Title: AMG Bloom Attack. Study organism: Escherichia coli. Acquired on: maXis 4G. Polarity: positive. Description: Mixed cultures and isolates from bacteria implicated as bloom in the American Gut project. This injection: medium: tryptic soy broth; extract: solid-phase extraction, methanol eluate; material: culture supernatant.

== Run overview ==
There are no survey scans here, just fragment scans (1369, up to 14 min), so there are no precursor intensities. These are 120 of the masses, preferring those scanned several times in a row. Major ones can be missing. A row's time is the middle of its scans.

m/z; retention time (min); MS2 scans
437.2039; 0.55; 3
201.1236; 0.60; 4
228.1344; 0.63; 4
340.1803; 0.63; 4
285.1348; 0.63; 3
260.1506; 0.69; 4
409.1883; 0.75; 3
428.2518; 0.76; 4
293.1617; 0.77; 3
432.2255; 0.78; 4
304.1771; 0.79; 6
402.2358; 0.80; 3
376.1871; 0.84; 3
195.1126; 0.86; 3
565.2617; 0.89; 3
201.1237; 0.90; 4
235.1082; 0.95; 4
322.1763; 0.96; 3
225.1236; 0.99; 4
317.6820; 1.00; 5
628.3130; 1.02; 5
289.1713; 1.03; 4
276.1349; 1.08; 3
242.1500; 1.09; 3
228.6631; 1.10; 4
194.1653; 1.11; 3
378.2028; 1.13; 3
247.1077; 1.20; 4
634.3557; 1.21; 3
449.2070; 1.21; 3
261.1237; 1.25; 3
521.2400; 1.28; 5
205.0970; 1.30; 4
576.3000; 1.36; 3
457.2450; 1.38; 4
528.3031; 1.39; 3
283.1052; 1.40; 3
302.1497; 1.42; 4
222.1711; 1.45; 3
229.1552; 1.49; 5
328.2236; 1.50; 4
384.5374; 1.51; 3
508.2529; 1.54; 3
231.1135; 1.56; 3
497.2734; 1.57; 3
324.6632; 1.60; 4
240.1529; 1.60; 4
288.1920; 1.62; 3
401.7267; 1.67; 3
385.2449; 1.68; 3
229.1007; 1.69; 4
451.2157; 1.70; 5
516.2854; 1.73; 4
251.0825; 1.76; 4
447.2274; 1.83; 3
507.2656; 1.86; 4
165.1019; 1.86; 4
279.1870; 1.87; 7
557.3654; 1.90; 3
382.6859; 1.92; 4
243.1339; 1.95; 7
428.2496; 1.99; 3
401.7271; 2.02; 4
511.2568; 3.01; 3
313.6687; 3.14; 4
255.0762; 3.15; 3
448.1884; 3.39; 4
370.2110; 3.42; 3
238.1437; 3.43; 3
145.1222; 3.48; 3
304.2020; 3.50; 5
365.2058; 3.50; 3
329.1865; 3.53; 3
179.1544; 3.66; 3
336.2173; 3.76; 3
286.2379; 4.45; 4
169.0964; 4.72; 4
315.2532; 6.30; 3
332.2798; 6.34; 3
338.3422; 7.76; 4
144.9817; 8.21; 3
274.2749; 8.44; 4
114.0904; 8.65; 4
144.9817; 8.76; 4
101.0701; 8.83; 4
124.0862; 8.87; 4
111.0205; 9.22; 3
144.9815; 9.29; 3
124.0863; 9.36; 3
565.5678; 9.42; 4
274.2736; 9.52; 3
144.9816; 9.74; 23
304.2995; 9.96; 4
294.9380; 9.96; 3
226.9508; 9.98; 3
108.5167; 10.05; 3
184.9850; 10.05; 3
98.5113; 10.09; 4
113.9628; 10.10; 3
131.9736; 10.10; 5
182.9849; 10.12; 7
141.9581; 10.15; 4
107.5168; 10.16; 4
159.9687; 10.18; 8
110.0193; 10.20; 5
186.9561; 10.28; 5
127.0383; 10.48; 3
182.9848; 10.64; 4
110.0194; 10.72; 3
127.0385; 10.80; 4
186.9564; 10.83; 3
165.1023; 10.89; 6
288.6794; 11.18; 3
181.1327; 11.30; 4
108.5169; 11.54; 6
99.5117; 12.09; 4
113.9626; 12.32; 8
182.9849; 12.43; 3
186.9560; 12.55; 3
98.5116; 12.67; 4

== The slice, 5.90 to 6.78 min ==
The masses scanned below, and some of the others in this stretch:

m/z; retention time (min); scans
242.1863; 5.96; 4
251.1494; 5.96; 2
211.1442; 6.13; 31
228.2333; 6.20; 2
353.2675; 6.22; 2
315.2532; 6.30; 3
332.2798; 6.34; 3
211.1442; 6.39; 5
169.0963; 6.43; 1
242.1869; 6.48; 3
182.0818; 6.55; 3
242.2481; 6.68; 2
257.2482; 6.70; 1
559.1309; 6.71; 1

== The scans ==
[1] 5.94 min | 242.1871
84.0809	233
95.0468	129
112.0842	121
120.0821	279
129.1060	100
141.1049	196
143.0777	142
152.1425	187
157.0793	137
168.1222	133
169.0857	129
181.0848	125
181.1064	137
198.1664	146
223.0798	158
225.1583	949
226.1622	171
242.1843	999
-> Composition C12H24N3O2+; not identified further. This scan alone may not settle the call.

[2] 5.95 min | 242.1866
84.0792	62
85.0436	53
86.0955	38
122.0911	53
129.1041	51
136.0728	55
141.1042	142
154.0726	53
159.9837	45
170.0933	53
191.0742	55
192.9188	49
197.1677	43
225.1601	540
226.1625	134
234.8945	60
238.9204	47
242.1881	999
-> Likely formula C12H23N3O2 ([M+H]+, ion C12H24N3O2+). This scan alone may not settle the call.
Peaks:
  242.1881 C12H24N3O2+ (precursor)
  225.1601 C12H21N2O2+ loss of NH3
  170.0933 C7H12N3O2+ loss of C5H12
  122.0911 C3H12N3O2+
  86.0955 C5H12N+
  84.0792 C5H10N+

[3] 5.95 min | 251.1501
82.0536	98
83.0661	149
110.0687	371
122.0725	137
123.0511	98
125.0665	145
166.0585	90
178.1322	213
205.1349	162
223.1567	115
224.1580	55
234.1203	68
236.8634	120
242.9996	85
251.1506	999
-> Tentative composition C12H19N4O2+. This scan alone may not settle the call.

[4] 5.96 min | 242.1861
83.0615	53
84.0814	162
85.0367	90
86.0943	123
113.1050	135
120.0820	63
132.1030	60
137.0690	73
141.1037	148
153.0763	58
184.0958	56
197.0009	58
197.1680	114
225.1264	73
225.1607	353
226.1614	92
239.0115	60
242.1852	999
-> Composition C12H24N3O2+; not identified further. This scan alone may not settle the call.

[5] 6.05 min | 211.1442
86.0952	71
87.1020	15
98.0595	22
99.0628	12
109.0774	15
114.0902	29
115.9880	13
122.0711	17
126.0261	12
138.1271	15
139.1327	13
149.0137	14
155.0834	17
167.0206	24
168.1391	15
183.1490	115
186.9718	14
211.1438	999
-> Tentatively Cyclo(proline-leucine), CC(C)CC1NC(=O)C2CCCN2C1=O or a related isomer (C11H18N2O2, [M+H]+). Class: Carboxylic acids and derivatives.
Structure candidates for C11H18N2O2 [M+H]+, most likely first:
  Cyclo(proline-leucine), CC(C)CC1NC(=O)C2CCCN2C1=O, p=34%
  CCCCC1NC(=O)C2CCCN2C1=O, p=6%
  something else, p=60%
Peaks:
  211.1438 C11H19N2O2+ (precursor)
  183.1490 C10H19N2O+ loss of CO
  168.1391 C10H18NO+ loss of HNCO
  138.1271 C9H16N+ loss of C2H3NO2
  114.0902 C6H12NO+ loss of C5H7NO
  109.0774 C6H9N2+
  98.0595 C5H8NO+
  86.0952 C5H12N+

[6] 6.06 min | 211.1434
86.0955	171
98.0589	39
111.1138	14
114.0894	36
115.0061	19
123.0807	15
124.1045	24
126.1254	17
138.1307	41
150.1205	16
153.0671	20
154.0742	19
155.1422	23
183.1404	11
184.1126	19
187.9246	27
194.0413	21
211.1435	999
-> Likely formula C11H18N2O2 ([M+H]+, ion C11H19N2O2+).
Structure candidates for C11H18N2O2 [M+H]+, most likely first:
  Cyclo(proline-leucine), CC(C)CC1NC(=O)C2CCCN2C1=O, p=34%
  CCCCC1NC(=O)C2CCCN2C1=O, p=7%
  something else, p=59%
Peaks:
  211.1435 C11H19N2O2+ (precursor)
  155.1422 C10H19O+ loss of CN2O
  153.0671 C7H9N2O2+ loss of C4H10
  123.0807 C8H11O+ loss of C3H8N2O
  114.0894 C6H12NO+ loss of C5H7NO
  98.0589 C5H8NO+
  86.0955 C5H12N+

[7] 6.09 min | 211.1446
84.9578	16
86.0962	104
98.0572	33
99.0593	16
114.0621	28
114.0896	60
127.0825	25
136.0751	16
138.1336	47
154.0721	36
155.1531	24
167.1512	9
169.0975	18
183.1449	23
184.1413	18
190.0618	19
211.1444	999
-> [M+H]+ of C11H18N2O2; probably Cyclo(proline-leucine), CC(C)CC1NC(=O)C2CCCN2C1=O or a near isomer.
Structure candidates for C11H18N2O2 [M+H]+, most likely first:
  Cyclo(proline-leucine), CC(C)CC1NC(=O)C2CCCN2C1=O, p=43%
  CCCCC1NC(=O)C2CCCN2C1=O, p=9%
  something else, p=48%
Peaks:
  211.1444 C11H19N2O2+ (precursor)
  169.0975 C8H13N2O2+ loss of C3H6
  155.1531 C9H19N2+ loss of C2O2
  136.0751 C8H10NO+ loss of C3H9NO
  114.0896 C6H12NO+ loss of C5H7NO
  86.0962 C5H12N+

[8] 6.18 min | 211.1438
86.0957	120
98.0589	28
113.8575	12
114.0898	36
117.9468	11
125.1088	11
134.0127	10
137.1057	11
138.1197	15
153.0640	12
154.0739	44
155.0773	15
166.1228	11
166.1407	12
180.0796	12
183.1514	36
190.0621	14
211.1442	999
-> Tentatively Cyclo(proline-leucine), CC(C)CC1NC(=O)C2CCCN2C1=O or a related isomer (C11H18N2O2, [M+H]+).
Peaks:
  211.1442 C11H19N2O2+ (precursor)
  166.1228 C10H16NO+ loss of CH3NO
  153.0640 C7H9N2O2+ loss of C4H10
  137.1057 C8H13N2+ loss of C3H6O2
  114.0898 C6H12NO+ loss of C5H7NO
  98.0589 C5H8NO+
  86.0957 C5H12N+

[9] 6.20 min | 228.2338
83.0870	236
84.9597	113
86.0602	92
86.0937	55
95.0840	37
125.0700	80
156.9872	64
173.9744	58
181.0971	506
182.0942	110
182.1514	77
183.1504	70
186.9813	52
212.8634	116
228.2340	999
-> Tentative composition C14H30NO+. This scan alone may not settle the call.

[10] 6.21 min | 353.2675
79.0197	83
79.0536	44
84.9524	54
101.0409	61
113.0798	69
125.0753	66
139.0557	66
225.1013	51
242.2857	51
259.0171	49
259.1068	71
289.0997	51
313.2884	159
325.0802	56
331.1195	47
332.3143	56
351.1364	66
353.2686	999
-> Composition C19H38NaO4+; not identified further. Another ion of the same compound would help confirm this.

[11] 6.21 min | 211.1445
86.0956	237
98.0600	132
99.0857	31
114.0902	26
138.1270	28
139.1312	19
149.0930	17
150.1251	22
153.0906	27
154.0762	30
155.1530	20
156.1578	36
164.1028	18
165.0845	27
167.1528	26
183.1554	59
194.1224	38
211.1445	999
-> Likely formula C11H18N2O2 ([M+H]+, ion C11H19N2O2+). Class: Carboxylic acids and derivatives.
Structure candidates for C11H18N2O2 [M+H]+, most likely first:
  Cyclo(proline-leucine), CC(C)CC1NC(=O)C2CCCN2C1=O, p=21%
  CCCCC1NC(=O)C2CCCN2C1=O, p=7%
  something else, p=72%
Peaks:
  211.1445 C11H19N2O2+ (precursor)
  167.1528 C10H19N2+ loss of CO2
  155.1530 C9H19N2+ loss of C2O2
  153.0906 C9H13O2+ loss of C2H6N2
  138.1270 C9H16N+ loss of C2H3NO2
  114.0902 C6H12NO+ loss of C5H7NO
  98.0600 C5H8NO+
  86.0956 C5H12N+

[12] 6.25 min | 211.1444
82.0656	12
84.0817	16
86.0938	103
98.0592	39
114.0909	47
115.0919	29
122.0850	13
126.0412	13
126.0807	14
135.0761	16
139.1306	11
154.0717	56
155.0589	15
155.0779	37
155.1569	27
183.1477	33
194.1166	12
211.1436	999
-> Composition C11H19N2O2+; not identified further.

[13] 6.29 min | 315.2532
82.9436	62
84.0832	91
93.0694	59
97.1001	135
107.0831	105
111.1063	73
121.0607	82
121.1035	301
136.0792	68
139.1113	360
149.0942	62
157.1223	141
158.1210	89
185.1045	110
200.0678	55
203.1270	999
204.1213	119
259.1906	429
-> Tentatively Dibutyl sebacate, CCCCOC(=O)CCCCCCCCC(=O)OCCCC (C18H34O4, [M+H]+).
Structure candidates for C18H34O4 [M+H]+, most likely first:
  Dibutyl sebacate, CCCCOC(=O)CCCCCCCCC(=O)OCCCC, p=57%
  10-O-butan-2-yl 1-O-butyl decanedioate, CCCCOC(=O)CCCCCCCCC(=O)OC(C)CC, p=4%
  10-octoxy-10-oxodecanoic acid, CCCCCCCCOC(=O)CCCCCCCCC(=O)O, p=4%
  something else, p=35%
Peaks:
  259.1906 C14H27O4+ loss of C4H8
  203.1270 C10H19O4+
  157.1223 C9H17O2+
  149.0942 C10H13O+
  139.1113 C9H15O+
  97.1001 C7H13+
  93.0694 C7H9+

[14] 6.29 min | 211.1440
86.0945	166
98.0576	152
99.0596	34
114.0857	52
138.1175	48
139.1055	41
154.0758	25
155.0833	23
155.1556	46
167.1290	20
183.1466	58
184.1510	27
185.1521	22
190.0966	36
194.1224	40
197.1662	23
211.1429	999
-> Composition C11H19N2O2+; not identified further.

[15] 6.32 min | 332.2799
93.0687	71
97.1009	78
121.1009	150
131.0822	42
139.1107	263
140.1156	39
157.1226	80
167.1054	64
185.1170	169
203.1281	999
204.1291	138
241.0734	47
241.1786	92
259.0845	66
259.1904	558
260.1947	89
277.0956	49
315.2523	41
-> Comes out with scan 13, and the two masses fit one molecule, C18H34O4, as [M+H]+ there and [M+NH4]+ here. [M+NH4]+ of C18H34O4, probably Dibutyl sebacate, CCCCOC(=O)CCCCCCCCC(=O)OCCCC.
Structure candidates for C18H34O4 [M+NH4]+, most likely first:
  Dibutyl sebacate, CCCCOC(=O)CCCCCCCCC(=O)OCCCC, p=78%
  1-O-butyl 10-O-(2-methylpropyl) decanedioate, CCCCOC(=O)CCCCCCCCC(=O)OCC(C)C, p=6%
  10-octoxy-10-oxodecanoic acid, CCCCCCCCOC(=O)CCCCCCCCC(=O)O, p=4%
  something else, p=12%
Peaks:
  315.2523 C18H35O4+ loss of NH3
  259.1904 C14H27O4+ (*OC(=O)CCCCCCCCC(=O)OCCCC)
  203.1281 C10H19O4+
  167.1054 C10H15O2+
  157.1226 C9H17O2+ (*CCCCC(=O)OCCCC)
  139.1107 C9H15O+
  121.1009 C9H13+
  97.1009 C7H13+
  93.0687 C7H9+

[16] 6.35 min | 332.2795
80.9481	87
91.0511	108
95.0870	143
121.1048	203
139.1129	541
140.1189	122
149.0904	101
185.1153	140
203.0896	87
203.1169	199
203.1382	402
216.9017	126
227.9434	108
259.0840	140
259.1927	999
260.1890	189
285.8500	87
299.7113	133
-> Appears at about the same time as scan 13, and the two masses fit one molecule, C18H34O4, as [M+H]+ there and [M+NH4]+ here. So this ion is probably C18H38NO4+.

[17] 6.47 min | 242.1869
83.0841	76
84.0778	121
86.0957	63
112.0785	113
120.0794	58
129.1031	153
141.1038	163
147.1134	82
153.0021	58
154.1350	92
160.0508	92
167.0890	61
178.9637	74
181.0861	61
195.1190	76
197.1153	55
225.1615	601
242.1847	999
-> Likely formula C12H23N3O2 ([M+H]+, ion C12H24N3O2+). This scan alone may not settle the call.
Peaks:
  242.1847 C12H24N3O2+ (precursor)
  225.1615 C12H21N2O2+ loss of NH3
  147.1134 C6H15N2O2+ loss of C6H9N
  129.1031 C6H13N2O+
  120.0794 C8H10N+
  86.0957 C5H12N+
  83.0841 C6H11+

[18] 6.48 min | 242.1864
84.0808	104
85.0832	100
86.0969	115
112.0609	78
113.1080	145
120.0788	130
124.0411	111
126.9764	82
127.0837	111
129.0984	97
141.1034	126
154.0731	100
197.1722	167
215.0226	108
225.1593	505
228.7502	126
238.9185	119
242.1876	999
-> Tentative composition C12H24N3O2+.

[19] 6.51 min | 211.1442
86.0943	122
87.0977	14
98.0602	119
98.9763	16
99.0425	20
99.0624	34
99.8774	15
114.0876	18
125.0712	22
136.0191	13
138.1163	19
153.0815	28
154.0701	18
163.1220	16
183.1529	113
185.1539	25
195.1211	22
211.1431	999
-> Likely formula C11H18N2O2 ([M+H]+, ion C11H19N2O2+).

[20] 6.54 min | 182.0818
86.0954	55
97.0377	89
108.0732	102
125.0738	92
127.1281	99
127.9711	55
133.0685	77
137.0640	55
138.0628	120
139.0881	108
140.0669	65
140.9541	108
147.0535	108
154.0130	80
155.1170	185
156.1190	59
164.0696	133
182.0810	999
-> Composition C9H12NO3+; not identified further. This scan alone may not settle the call.

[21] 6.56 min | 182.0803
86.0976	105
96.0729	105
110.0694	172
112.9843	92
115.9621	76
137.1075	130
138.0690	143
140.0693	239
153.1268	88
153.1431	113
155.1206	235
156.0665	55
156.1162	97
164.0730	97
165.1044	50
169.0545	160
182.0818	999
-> Tentative composition C9H12NO3+. This scan alone may not settle the call.

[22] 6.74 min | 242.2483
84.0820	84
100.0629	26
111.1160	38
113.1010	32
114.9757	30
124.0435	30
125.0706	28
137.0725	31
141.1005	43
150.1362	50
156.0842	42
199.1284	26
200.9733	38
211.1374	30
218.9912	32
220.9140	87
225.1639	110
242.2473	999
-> Composition C15H32NO+; not identified further. This scan alone may not settle the call.

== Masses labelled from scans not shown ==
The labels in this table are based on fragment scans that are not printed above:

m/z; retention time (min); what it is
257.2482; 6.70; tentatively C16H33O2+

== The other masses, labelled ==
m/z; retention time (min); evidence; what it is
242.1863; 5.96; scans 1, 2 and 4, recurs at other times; probably C12H23N3O2 [M+H]+ (perhaps background, or a peak's tail)
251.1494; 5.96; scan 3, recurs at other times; tentatively C12H19N4O2+ (perhaps background, or a peak's tail)
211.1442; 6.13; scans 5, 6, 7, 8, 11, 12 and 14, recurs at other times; likely Cyclo(proline-leucine) or an isomer, C11H18N2O2 [M+H]+ (perhaps background, or a peak's tail)
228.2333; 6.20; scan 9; tentatively C14H30NO+
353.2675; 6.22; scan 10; probably C19H38NaO4+
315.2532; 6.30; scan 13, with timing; probably [M+H]+ of the molecule that gives 332.2798 (likely Dibutyl sebacate), usually a lab contaminant
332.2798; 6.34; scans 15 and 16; likely Dibutyl sebacate, C18H34O4 [M+NH4]+, usually a lab contaminant
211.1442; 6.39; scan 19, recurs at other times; probably C11H18N2O2 [M+H]+ (perhaps background, or a peak's tail)
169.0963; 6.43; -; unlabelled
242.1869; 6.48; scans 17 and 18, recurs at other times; probably C12H23N3O2 [M+H]+ (perhaps background, or a peak's tail)
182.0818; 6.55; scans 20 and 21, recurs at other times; probably C9H12NO3+ (perhaps background, or a peak's tail)
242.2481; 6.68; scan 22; probably C15H32NO+
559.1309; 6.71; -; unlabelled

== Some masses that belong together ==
- At 6.34 min, 2 masses probably come from one molecule, likely Dibutyl sebacate (C18H34O4), usually a lab contaminant: 332.2798 [M+NH4]+ and 315.2532 [M+H]+.